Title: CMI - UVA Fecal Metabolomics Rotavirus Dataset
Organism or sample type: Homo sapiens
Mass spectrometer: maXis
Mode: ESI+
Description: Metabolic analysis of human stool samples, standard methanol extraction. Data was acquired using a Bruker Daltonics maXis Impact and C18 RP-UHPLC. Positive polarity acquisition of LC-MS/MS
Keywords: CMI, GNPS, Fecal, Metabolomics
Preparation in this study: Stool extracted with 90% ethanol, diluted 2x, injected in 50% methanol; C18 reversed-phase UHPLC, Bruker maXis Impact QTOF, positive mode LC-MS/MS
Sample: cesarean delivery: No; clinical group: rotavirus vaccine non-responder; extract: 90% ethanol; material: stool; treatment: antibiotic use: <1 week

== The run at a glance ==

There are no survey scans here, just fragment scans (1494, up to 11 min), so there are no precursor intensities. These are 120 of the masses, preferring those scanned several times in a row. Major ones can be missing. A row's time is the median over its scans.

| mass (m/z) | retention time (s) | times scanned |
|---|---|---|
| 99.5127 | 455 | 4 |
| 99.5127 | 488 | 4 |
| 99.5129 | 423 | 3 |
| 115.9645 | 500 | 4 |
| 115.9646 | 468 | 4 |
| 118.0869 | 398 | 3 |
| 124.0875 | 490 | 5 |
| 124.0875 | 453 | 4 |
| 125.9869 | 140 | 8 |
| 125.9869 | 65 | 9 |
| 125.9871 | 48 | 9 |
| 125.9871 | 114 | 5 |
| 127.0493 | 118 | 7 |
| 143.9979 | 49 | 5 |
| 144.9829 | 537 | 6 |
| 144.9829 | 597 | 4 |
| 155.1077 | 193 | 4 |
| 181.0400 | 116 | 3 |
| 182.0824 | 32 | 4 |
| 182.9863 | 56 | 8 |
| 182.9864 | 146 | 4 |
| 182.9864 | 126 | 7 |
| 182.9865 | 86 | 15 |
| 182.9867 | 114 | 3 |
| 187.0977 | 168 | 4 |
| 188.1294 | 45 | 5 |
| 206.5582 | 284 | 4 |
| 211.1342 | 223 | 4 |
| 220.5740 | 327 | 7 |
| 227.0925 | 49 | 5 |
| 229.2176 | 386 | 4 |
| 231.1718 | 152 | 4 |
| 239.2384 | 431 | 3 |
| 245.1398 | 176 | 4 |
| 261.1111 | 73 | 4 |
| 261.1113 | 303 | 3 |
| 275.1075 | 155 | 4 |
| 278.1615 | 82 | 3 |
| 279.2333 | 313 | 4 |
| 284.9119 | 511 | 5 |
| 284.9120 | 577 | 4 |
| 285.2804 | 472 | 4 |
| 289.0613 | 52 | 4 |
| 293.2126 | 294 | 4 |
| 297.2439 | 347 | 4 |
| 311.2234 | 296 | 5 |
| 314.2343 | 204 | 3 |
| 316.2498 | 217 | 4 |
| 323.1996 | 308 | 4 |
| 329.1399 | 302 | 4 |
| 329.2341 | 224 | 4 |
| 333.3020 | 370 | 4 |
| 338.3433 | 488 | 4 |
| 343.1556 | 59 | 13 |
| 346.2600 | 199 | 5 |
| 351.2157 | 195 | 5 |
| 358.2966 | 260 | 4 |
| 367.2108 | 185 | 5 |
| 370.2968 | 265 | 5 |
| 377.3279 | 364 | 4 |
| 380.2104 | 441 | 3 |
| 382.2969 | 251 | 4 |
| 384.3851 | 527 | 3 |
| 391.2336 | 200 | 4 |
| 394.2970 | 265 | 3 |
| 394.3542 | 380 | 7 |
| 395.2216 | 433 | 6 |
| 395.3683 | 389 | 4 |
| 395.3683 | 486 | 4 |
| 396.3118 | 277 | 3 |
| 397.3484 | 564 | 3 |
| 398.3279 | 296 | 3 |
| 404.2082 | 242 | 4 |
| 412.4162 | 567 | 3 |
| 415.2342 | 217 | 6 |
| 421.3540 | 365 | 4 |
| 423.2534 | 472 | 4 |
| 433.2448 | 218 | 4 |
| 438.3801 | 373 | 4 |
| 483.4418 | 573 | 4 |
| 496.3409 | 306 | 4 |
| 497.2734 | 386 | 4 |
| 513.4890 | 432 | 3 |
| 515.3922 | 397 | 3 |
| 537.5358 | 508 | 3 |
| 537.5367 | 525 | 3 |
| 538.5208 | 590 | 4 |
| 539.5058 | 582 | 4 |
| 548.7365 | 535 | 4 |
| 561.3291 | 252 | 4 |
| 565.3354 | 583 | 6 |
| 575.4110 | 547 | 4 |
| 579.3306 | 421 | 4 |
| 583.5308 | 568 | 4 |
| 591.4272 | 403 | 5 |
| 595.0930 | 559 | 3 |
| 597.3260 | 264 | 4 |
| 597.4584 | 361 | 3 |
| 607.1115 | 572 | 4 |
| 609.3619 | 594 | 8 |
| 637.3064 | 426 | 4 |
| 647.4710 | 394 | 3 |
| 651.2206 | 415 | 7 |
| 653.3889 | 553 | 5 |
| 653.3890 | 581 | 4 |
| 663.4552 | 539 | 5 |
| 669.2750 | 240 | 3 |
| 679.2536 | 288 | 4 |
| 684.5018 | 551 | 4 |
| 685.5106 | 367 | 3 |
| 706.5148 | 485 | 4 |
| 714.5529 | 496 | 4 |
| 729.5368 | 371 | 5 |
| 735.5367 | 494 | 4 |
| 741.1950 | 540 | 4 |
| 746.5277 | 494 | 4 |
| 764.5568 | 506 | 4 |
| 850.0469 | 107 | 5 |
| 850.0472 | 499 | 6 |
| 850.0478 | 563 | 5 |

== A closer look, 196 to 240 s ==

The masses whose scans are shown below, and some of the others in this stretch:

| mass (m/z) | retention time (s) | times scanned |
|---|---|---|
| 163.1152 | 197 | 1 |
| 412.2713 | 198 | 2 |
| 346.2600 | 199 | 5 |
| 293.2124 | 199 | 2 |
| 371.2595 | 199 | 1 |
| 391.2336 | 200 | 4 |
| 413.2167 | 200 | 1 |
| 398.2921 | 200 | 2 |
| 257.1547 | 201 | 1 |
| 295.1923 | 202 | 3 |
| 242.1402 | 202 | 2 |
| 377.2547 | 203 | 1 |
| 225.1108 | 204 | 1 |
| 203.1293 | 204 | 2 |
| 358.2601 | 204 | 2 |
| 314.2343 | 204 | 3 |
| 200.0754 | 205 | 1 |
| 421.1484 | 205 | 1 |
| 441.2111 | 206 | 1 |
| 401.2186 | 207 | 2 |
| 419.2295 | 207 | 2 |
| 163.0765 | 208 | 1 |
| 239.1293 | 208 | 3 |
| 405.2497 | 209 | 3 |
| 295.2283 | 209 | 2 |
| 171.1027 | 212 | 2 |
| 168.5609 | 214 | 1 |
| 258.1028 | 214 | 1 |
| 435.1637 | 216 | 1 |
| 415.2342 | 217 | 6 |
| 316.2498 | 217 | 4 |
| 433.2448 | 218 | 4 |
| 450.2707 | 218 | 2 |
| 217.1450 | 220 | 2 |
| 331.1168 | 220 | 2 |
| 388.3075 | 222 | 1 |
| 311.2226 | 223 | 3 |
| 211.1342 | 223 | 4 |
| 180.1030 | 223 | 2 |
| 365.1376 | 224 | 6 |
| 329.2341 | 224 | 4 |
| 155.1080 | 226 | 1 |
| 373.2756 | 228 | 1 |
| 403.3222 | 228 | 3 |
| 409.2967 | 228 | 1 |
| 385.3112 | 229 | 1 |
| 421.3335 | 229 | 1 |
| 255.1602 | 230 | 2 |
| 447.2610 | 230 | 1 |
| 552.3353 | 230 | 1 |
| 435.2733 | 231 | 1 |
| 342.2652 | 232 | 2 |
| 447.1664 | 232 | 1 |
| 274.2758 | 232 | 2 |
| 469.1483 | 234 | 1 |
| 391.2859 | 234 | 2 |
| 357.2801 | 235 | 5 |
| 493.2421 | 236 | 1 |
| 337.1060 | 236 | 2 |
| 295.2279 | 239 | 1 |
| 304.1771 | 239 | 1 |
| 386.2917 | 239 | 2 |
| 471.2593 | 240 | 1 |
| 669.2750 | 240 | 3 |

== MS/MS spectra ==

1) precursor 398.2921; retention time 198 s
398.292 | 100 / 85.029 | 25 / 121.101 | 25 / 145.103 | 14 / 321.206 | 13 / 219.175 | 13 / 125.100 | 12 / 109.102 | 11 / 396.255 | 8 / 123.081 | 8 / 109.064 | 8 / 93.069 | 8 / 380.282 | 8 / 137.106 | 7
Composition C22H40NO5+; not identified further.

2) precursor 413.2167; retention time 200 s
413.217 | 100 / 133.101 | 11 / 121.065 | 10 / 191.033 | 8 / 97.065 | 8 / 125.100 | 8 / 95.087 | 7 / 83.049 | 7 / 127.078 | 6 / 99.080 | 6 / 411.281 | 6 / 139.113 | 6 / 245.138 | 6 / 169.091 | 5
Ion formula probably C19H34NaO8+.

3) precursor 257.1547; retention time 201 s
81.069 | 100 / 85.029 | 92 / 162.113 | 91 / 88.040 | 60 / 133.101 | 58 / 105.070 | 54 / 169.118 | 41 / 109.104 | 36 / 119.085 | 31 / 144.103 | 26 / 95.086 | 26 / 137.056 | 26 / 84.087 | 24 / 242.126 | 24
Ion formula probably C17H21O2+. Some main peaks are unassigned, so the spectrum may be mixed.

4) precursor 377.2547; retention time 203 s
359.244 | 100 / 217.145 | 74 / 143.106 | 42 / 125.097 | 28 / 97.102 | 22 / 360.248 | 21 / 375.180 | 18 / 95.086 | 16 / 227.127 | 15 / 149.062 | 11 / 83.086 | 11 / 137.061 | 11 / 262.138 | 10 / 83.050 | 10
Ion formula probably C19H37O7+.
Assigned peaks:
  83.050 C5H7O+
  83.086 C6H11+
  95.086 C7H11+
  97.102 C7H13+
  125.097 C8H13O+
  137.061 C8H9O2+
  217.145 C11H21O4+
  359.244 C19H35O6+

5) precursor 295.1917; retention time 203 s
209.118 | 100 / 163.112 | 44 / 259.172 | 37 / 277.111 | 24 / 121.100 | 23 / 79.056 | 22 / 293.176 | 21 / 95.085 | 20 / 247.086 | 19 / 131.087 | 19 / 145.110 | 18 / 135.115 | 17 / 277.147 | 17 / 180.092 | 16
Composition C17H27O4+; not identified further.

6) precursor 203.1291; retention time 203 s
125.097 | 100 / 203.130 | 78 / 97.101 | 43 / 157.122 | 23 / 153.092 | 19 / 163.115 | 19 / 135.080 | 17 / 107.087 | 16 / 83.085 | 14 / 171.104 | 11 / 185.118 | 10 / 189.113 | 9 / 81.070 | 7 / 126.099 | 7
[M+H]+ of C10H18O4; best candidate, uncertain: COC(=O)CCCCCCCC(=O)O.
Chance of each structure for C10H18O4 [M+H]+:
  COC(=O)CCCCCCCC(=O)O 0.62
  Sebacic acid, O=C(O)CCCCCCCCC(=O)O 0.09
  none of these 0.29
Assigned peaks:
  81.070 C6H9+
  97.101 C7H13+
  107.087 C8H11+
  125.097 C8H13O+
  153.092 C9H13O2+
  185.118 C10H17O3+
  189.113 C9H17O4+
  203.130 C10H19O4+ precursor

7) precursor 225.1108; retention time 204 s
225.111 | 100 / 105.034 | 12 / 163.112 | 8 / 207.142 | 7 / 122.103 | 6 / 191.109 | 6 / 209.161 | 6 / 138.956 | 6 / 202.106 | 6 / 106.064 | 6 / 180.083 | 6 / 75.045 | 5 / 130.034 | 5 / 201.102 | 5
Appears at about the same time as scan 6, and the two masses fit one molecule, C10H18O4, as [M+H]+ there and [M+Na]+ here. The ion is then C10H18NaO4+.

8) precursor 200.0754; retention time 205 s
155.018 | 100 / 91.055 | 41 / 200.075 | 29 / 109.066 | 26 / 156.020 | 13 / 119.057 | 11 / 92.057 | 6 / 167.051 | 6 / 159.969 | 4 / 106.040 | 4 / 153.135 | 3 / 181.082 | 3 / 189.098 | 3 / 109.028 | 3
Composition C9H14NO2S+; not identified further. Class: Benzene and substituted derivatives. This scan alone may not settle the call.
Assigned peaks:
  91.055 C7H7+
  109.066 C7H9O+
  155.018 C7H7O2S+
  200.075 C9H14NO2S+ precursor

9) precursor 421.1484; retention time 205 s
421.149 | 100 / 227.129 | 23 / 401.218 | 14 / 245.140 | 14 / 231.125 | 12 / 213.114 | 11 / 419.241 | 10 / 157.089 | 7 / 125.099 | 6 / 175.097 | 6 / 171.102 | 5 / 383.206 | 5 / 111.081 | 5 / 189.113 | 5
C19H26NaO9+; most likely C19H26O9 as [M+Na]+. No structure assigned. Class: Benzene and substituted derivatives. Another ion of the same compound would help confirm this.
Assigned peaks:
  111.081 C7H11O+
  171.102 C9H15O3+
  175.097 C8H15O4+
  189.113 C9H17O4+
  213.114 C11H17O4+
  227.129 C12H19O4+
  245.140 C12H21O5+
  421.149 C19H26NaO9+ precursor

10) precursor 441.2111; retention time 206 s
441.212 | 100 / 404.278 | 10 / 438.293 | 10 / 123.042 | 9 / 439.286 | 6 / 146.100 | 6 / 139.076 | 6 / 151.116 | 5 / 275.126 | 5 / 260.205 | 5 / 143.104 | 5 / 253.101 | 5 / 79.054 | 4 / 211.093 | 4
Composition C20H34NaO9+; not identified further. Another ion of the same compound would help confirm this.

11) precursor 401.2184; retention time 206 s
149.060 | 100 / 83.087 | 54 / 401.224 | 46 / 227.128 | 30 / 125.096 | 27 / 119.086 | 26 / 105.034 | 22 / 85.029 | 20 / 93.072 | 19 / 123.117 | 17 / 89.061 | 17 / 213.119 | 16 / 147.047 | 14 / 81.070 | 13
Ion formula probably C20H33O8+.
Assigned peaks:
  81.070 C6H9+
  85.029 C4H5O2+
  105.034 C7H5O+
  119.086 C9H11+
  123.117 C9H15+
  125.096 C8H13O+
  149.060 C9H9O2+
  227.128 C12H19O4+

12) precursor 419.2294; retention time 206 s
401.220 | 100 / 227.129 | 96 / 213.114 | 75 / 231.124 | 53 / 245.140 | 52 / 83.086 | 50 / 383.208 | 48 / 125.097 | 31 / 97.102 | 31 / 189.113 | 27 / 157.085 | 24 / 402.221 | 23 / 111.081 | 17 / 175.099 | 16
Ion formula probably C20H35O9+.
Assigned peaks:
  83.086 C6H11+
  97.102 C7H13+
  111.081 C7H11O+
  125.097 C8H13O+
  189.113 C9H17O4+
  213.114 C11H17O4+
  227.129 C12H19O4+
  231.124 C11H19O5+
  245.140 C12H21O5+
  383.208 C20H31O7+
  401.220 C20H33O8+

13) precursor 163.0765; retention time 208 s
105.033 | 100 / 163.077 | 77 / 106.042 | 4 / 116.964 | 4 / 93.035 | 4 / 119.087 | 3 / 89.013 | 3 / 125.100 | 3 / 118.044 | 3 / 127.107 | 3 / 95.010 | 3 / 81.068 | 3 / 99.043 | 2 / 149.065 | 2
Composition C10H11O2+; not identified further. This scan alone may not settle the call.
Chance of each structure for C10H10O2 [M+H]+:
  Benzoylacetone, CC(=O)CC(=O)c1ccccc1 0.44
  Allyl benzoate, C=CCOC(=O)c1ccccc1 0.09
  none of these 0.47
Assigned peaks:
  105.033 C7H5O+
  163.077 C10H11O2+ precursor

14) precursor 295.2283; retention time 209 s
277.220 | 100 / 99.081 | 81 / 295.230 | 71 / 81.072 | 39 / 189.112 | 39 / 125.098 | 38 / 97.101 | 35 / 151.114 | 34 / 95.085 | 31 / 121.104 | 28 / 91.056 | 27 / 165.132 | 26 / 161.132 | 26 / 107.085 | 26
Composition C18H31O3+; not identified further.

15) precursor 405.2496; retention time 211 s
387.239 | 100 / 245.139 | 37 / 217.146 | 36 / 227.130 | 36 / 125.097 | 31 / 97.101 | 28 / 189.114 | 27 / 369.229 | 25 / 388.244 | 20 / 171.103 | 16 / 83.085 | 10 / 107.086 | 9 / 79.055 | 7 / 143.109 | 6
Appears at about the same time as scan 6, and together they fit one molecule, C10H18O4, as [M+H]+ there and [2M+H]+ here. The ion is then C20H37O8+.
Assigned peaks:
  79.055 C6H7+
  83.085 C6H11+
  97.101 C7H13+
  107.086 C8H11+
  125.097 C8H13O+
  171.103 C9H15O3+
  189.114 C9H17O4+
  227.130 C12H19O4+
  245.139 C12H21O5+
  369.229 C20H33O6+
  387.239 C20H35O7+

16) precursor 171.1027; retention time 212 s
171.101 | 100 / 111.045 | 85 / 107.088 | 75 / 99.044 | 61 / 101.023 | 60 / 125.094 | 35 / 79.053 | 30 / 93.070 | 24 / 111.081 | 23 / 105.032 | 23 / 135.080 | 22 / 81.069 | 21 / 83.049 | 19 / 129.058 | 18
C9H15O3+; most likely C9H14O3 as [M+H]+. No structure assigned. This scan alone may not settle the call.
Chance of each structure for C9H14O3 [M+H]+:
  5-[(1R)-1-hydroxybutyl]-3-methylideneoxolan-2-one, C=C1CC(C(O)CCC)OC1=O 0.12
  2-[(1S)-1-hydroxy-3-methylbutyl]-2H-furan-5-one, CC(C)CC(O)C1C=CC(=O)O1 0.04
  none of these 0.84
Assigned peaks:
  83.049 C5H7O+
  93.070 C7H9+
  99.044 C5H7O2+
  101.023 C4H5O3+
  111.045 C6H7O2+
  111.081 C7H11O+
  171.101 C9H15O3+ precursor

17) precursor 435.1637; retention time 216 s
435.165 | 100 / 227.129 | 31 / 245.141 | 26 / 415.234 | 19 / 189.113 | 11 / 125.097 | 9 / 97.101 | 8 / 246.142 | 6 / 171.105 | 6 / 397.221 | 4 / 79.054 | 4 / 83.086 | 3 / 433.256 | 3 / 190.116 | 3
Ion formula probably C20H28NaO9+. Another ion of the same compound would help confirm this.
Assigned peaks:
  79.054 C6H7+
  83.086 C6H11+
  97.101 C7H13+
  125.097 C8H13O+
  189.113 C9H17O4+
  227.129 C12H19O4+
  245.141 C12H21O5+
  435.165 C20H28NaO9+ precursor

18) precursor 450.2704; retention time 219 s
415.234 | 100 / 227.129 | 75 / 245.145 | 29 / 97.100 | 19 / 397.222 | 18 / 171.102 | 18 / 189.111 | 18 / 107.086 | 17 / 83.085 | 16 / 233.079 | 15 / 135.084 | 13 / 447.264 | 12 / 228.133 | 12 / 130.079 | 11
Ion formula probably C21H40NO9+.
Assigned peaks:
  83.085 C6H11+
  107.086 C8H11+
  130.079 C10H10+•
  171.102 C9H15O3+
  227.129 C12H19O4+
  397.222 C21H33O7+
  415.234 C21H35O8+

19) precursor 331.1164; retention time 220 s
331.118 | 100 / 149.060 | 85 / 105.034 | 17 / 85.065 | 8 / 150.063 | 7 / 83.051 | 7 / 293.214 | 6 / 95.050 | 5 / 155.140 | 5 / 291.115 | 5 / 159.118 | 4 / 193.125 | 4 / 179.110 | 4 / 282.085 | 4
Ion formula probably C16H20NaO6+.
Assigned peaks:
  85.065 C5H9O+
  95.050 C6H7O+
  105.034 C7H5O+
  149.060 C9H9O2+
  159.118 C12H15+
  331.118 C16H20NaO6+ precursor

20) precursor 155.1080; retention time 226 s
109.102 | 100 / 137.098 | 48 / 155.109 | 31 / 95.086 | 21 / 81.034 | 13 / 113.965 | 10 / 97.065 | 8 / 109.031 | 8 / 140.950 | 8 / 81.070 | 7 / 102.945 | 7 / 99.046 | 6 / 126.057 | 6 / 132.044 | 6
Composition C9H15O2+; not identified further. This scan alone may not settle the call.
Assigned peaks:
  81.034 C5H5O+
  81.070 C6H9+
  95.086 C7H11+
  97.065 C6H9O+
  109.102 C8H13+

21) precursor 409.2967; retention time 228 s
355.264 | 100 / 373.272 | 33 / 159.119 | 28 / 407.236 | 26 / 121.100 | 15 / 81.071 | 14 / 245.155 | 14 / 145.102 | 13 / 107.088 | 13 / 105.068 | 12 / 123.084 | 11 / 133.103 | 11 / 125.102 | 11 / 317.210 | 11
Composition C24H41O5+; not identified further.

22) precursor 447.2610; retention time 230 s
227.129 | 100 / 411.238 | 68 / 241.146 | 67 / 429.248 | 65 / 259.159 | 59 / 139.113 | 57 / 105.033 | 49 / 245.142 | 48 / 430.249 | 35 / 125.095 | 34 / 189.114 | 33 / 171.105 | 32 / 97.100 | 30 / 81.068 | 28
Ion formula probably C22H39O9+.

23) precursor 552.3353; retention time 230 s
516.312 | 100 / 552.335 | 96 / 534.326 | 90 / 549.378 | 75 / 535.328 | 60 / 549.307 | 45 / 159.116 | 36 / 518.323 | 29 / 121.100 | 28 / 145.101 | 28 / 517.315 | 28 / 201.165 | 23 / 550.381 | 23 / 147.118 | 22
Ion formula probably C30H50NO6S+. This scan alone may not settle the call.

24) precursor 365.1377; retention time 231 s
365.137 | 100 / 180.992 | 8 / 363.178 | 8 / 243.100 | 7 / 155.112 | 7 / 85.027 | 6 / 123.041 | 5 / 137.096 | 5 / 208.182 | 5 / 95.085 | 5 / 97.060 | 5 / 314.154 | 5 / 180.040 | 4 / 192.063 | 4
Ion formula probably C20H22NaO5+. This scan alone may not settle the call.

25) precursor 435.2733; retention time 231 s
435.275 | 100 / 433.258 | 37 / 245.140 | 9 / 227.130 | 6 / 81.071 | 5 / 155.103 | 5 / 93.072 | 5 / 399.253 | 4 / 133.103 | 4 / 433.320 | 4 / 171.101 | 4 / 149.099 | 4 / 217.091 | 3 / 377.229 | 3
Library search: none. No confident formula. Mass differences fit 2 H2O to 399.253. By mass alone: 81.071 C6H9+.

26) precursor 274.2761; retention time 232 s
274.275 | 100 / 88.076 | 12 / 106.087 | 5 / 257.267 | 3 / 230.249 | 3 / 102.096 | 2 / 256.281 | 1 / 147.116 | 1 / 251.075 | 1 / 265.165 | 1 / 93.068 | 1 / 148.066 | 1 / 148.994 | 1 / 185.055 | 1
Composition C16H36NO2+; not identified further.
Assigned peaks:
  88.076 C4H10NO+
  106.087 C4H12NO2+
  230.249 C14H32NO+
  274.275 C16H36NO2+ precursor

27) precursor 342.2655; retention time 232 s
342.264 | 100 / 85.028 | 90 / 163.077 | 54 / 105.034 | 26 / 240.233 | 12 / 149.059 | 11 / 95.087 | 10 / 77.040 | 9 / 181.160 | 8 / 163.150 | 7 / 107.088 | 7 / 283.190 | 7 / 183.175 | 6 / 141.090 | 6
Ion formula probably C19H36NO4+.
Assigned peaks:
  85.028 C4H5O2+
  95.087 C7H11+
  105.034 C7H5O+
  163.150 C12H19+
  181.160 C12H21O+
  183.175 C12H23O+
  240.233 C15H30NO+
  283.190 C16H27O4+
  342.264 C19H36NO4+ precursor

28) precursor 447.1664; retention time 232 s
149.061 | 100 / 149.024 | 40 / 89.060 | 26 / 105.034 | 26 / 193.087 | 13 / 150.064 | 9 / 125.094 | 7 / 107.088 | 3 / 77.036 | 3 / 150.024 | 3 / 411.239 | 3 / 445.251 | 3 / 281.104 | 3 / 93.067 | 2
Ion formula probably C23H27O9+. Class: Benzene and substituted derivatives.
Chance of each structure for C23H26O9 [M+H]+:
  O=C(OCCOCCOCCOCCOC(=O)c1ccccc1C(=O)O)c1ccccc1 (in silico) 0.13
  O=C(OCCOCCOC(=O)c1ccccc1C(=O)OCCOCCO)c1ccccc1 (in silico) 0.06
  none of these 0.81
Assigned peaks:
  89.060 C4H9O2+
  105.034 C7H5O+
  149.024 C8H5O3+
  149.061 C9H9O2+
  193.087 C11H13O3+

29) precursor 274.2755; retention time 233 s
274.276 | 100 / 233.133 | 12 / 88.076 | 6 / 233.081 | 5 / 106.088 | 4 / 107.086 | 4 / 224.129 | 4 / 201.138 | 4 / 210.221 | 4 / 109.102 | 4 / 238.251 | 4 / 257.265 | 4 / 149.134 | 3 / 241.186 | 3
Ion formula probably C16H36NO2+.

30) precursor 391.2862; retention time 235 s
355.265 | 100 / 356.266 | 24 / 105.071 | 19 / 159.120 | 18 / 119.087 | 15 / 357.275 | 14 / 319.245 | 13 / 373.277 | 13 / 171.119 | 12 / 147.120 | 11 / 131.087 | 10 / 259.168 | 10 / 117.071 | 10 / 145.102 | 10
Likely cholic acid, CC(CCC(=O)O)C1CCC2C3C(O)CC4CC(O)CCC4(C)C3CC(O)C12C or a close isomer (C24H40O5, [M+H-H2O]+).
Chance of each structure:
  cholic acid, CC(CCC(=O)O)C1CCC2C3C(O)CC4CC(O)CCC4(C)C3CC(O)C12C as [M+H-H2O]+ 0.34
  CC(CCC(=O)O)C1CCC2C3CCC4CC(O)CCC4(C)C34OC4CC12C as [M+H]+ 0.04
  3beta-Hydroxy-11-oxo-5beta-cholan-24-oic Acid, CC(CCC(=O)O)C1CCC2C3CCC4CC(O)CCC4(C)C3C(=O)CC12C as [M+H]+ 0.04
  CC(CCC(=O)O)C1CCC2C3C(O)CC4CC(O)CCC4(C)C3C(O)CC12C as [M+H-H2O]+ 0.04
  3alpha,12alpha,15alpha-Trihydroxy-5beta-cholan-24-oic Acid, CC(CCC(=O)O)C1CC(O)C2C3CCC4CC(O)CCC4(C)C3CC(O)C12C as [M+H-H2O]+ 0.04
  none of these 0.50
Assigned peaks:
  105.071 C8H9+
  117.071 C9H9+
  119.087 C9H11+
  131.087 C10H11+
  145.102 C11H13+
  319.245 C24H31+
  355.265 C24H35O2+
  373.277 C24H37O3+

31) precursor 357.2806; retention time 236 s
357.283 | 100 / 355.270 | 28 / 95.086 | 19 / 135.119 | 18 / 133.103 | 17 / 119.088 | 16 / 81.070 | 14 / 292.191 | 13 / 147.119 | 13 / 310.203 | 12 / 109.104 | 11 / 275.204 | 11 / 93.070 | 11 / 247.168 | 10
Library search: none. No confident formula. By mass alone: 95.086 C7H11+, 93.070 C7H9+, 81.070 C6H9+.

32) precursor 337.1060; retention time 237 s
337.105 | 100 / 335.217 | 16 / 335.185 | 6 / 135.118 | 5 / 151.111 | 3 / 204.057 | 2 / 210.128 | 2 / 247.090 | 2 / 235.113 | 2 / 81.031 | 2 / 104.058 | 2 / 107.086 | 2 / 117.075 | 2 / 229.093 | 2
Ion formula probably C18H18NaO5+. Another ion of the same compound would help confirm this.

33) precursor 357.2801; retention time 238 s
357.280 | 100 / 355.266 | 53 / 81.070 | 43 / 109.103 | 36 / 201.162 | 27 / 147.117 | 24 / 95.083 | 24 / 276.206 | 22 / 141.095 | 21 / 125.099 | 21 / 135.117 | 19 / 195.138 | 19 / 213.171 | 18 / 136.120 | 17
Ion formula probably C24H37O2+.

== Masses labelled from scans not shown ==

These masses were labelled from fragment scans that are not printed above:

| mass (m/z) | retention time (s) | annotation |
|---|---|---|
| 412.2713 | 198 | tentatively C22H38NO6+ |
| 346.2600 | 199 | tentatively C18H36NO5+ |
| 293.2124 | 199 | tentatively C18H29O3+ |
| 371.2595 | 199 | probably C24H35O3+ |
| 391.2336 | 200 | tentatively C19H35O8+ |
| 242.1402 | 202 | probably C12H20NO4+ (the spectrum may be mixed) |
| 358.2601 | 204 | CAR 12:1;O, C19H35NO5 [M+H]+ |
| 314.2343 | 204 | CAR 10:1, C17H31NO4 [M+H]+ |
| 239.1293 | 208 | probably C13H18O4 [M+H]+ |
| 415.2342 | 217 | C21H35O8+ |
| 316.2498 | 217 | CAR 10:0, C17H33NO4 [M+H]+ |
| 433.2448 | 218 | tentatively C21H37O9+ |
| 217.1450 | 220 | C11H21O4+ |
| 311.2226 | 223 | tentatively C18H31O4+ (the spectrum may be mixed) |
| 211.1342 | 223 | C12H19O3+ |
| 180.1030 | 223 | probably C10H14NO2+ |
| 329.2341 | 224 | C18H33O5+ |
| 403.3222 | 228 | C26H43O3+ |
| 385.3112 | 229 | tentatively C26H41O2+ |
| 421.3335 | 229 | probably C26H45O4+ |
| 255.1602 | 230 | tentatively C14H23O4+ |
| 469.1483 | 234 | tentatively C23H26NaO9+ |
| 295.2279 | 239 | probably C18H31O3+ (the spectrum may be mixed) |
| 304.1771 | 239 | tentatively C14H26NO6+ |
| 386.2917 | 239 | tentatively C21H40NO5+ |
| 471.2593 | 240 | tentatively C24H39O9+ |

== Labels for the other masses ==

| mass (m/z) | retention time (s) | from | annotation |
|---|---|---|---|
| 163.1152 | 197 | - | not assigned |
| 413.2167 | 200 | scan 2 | tentatively C19H34NaO8+ |
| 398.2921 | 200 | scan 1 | probably C22H40NO5+ |
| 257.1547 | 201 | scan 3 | tentatively C17H21O2+ (the spectrum may be mixed) |
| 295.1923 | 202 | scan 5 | probably C17H27O4+ |
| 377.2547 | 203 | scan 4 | tentatively C19H37O7+ |
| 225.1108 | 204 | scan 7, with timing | probably [M+Na]+ of the molecule that gives 203.1293 (tentatively COC(=O)CCCCCCCC(=O)O) |
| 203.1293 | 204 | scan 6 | tentatively COC(=O)CCCCCCCC(=O)O, C10H18O4 [M+H]+ |
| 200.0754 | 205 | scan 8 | probably C9H14NO2S+ |
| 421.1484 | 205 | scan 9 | probably C19H26O9 [M+Na]+ |
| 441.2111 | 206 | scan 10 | probably C20H34NaO9+ |
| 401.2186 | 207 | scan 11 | tentatively C20H33O8+ |
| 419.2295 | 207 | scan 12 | tentatively C20H35O9+ |
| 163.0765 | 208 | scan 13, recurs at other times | probably C10H11O2+ (perhaps background, or a peak's tail) |
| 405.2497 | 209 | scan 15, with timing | probably [2M+H]+ of the molecule that gives 203.1293 (tentatively COC(=O)CCCCCCCC(=O)O) |
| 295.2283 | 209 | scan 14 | probably C18H31O3+ |
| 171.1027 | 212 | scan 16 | probably C9H14O3 [M+H]+ |
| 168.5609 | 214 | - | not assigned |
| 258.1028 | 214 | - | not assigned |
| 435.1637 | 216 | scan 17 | tentatively C20H28NaO9+ |
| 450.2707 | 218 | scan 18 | tentatively C21H40NO9+ |
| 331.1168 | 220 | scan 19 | tentatively C16H20NaO6+ |
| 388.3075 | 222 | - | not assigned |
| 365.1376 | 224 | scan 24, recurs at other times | tentatively C20H22NaO5+ (perhaps background, or a peak's tail) |
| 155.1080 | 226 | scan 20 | probably C9H15O2+ |
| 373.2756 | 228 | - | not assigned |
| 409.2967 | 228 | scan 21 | probably C24H41O5+ |
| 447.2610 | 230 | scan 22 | tentatively C22H39O9+ |
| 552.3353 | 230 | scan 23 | tentatively C30H50NO6S+ |
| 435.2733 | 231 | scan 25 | not assigned |
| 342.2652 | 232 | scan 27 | tentatively C19H36NO4+ |
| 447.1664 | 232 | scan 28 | tentatively C23H27O9+ |
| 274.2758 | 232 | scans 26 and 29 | C16H36NO2+ |
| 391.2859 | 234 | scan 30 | likely cholic acid or an isomer, C24H40O5 [M+H-H2O]+ |
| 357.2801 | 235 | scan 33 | tentatively C24H37O2+ |
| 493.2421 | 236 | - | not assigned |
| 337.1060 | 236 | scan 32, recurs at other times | tentatively C18H18NaO5+ (perhaps background, or a peak's tail) |
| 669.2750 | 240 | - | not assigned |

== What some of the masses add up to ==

- At 204 s, 3 masses probably come from one molecule, tentatively COC(=O)CCCCCCCC(=O)O (C10H18O4): 203.1293 [M+H]+, 225.1108 [M+Na]+ and 405.2497 [2M+H]+.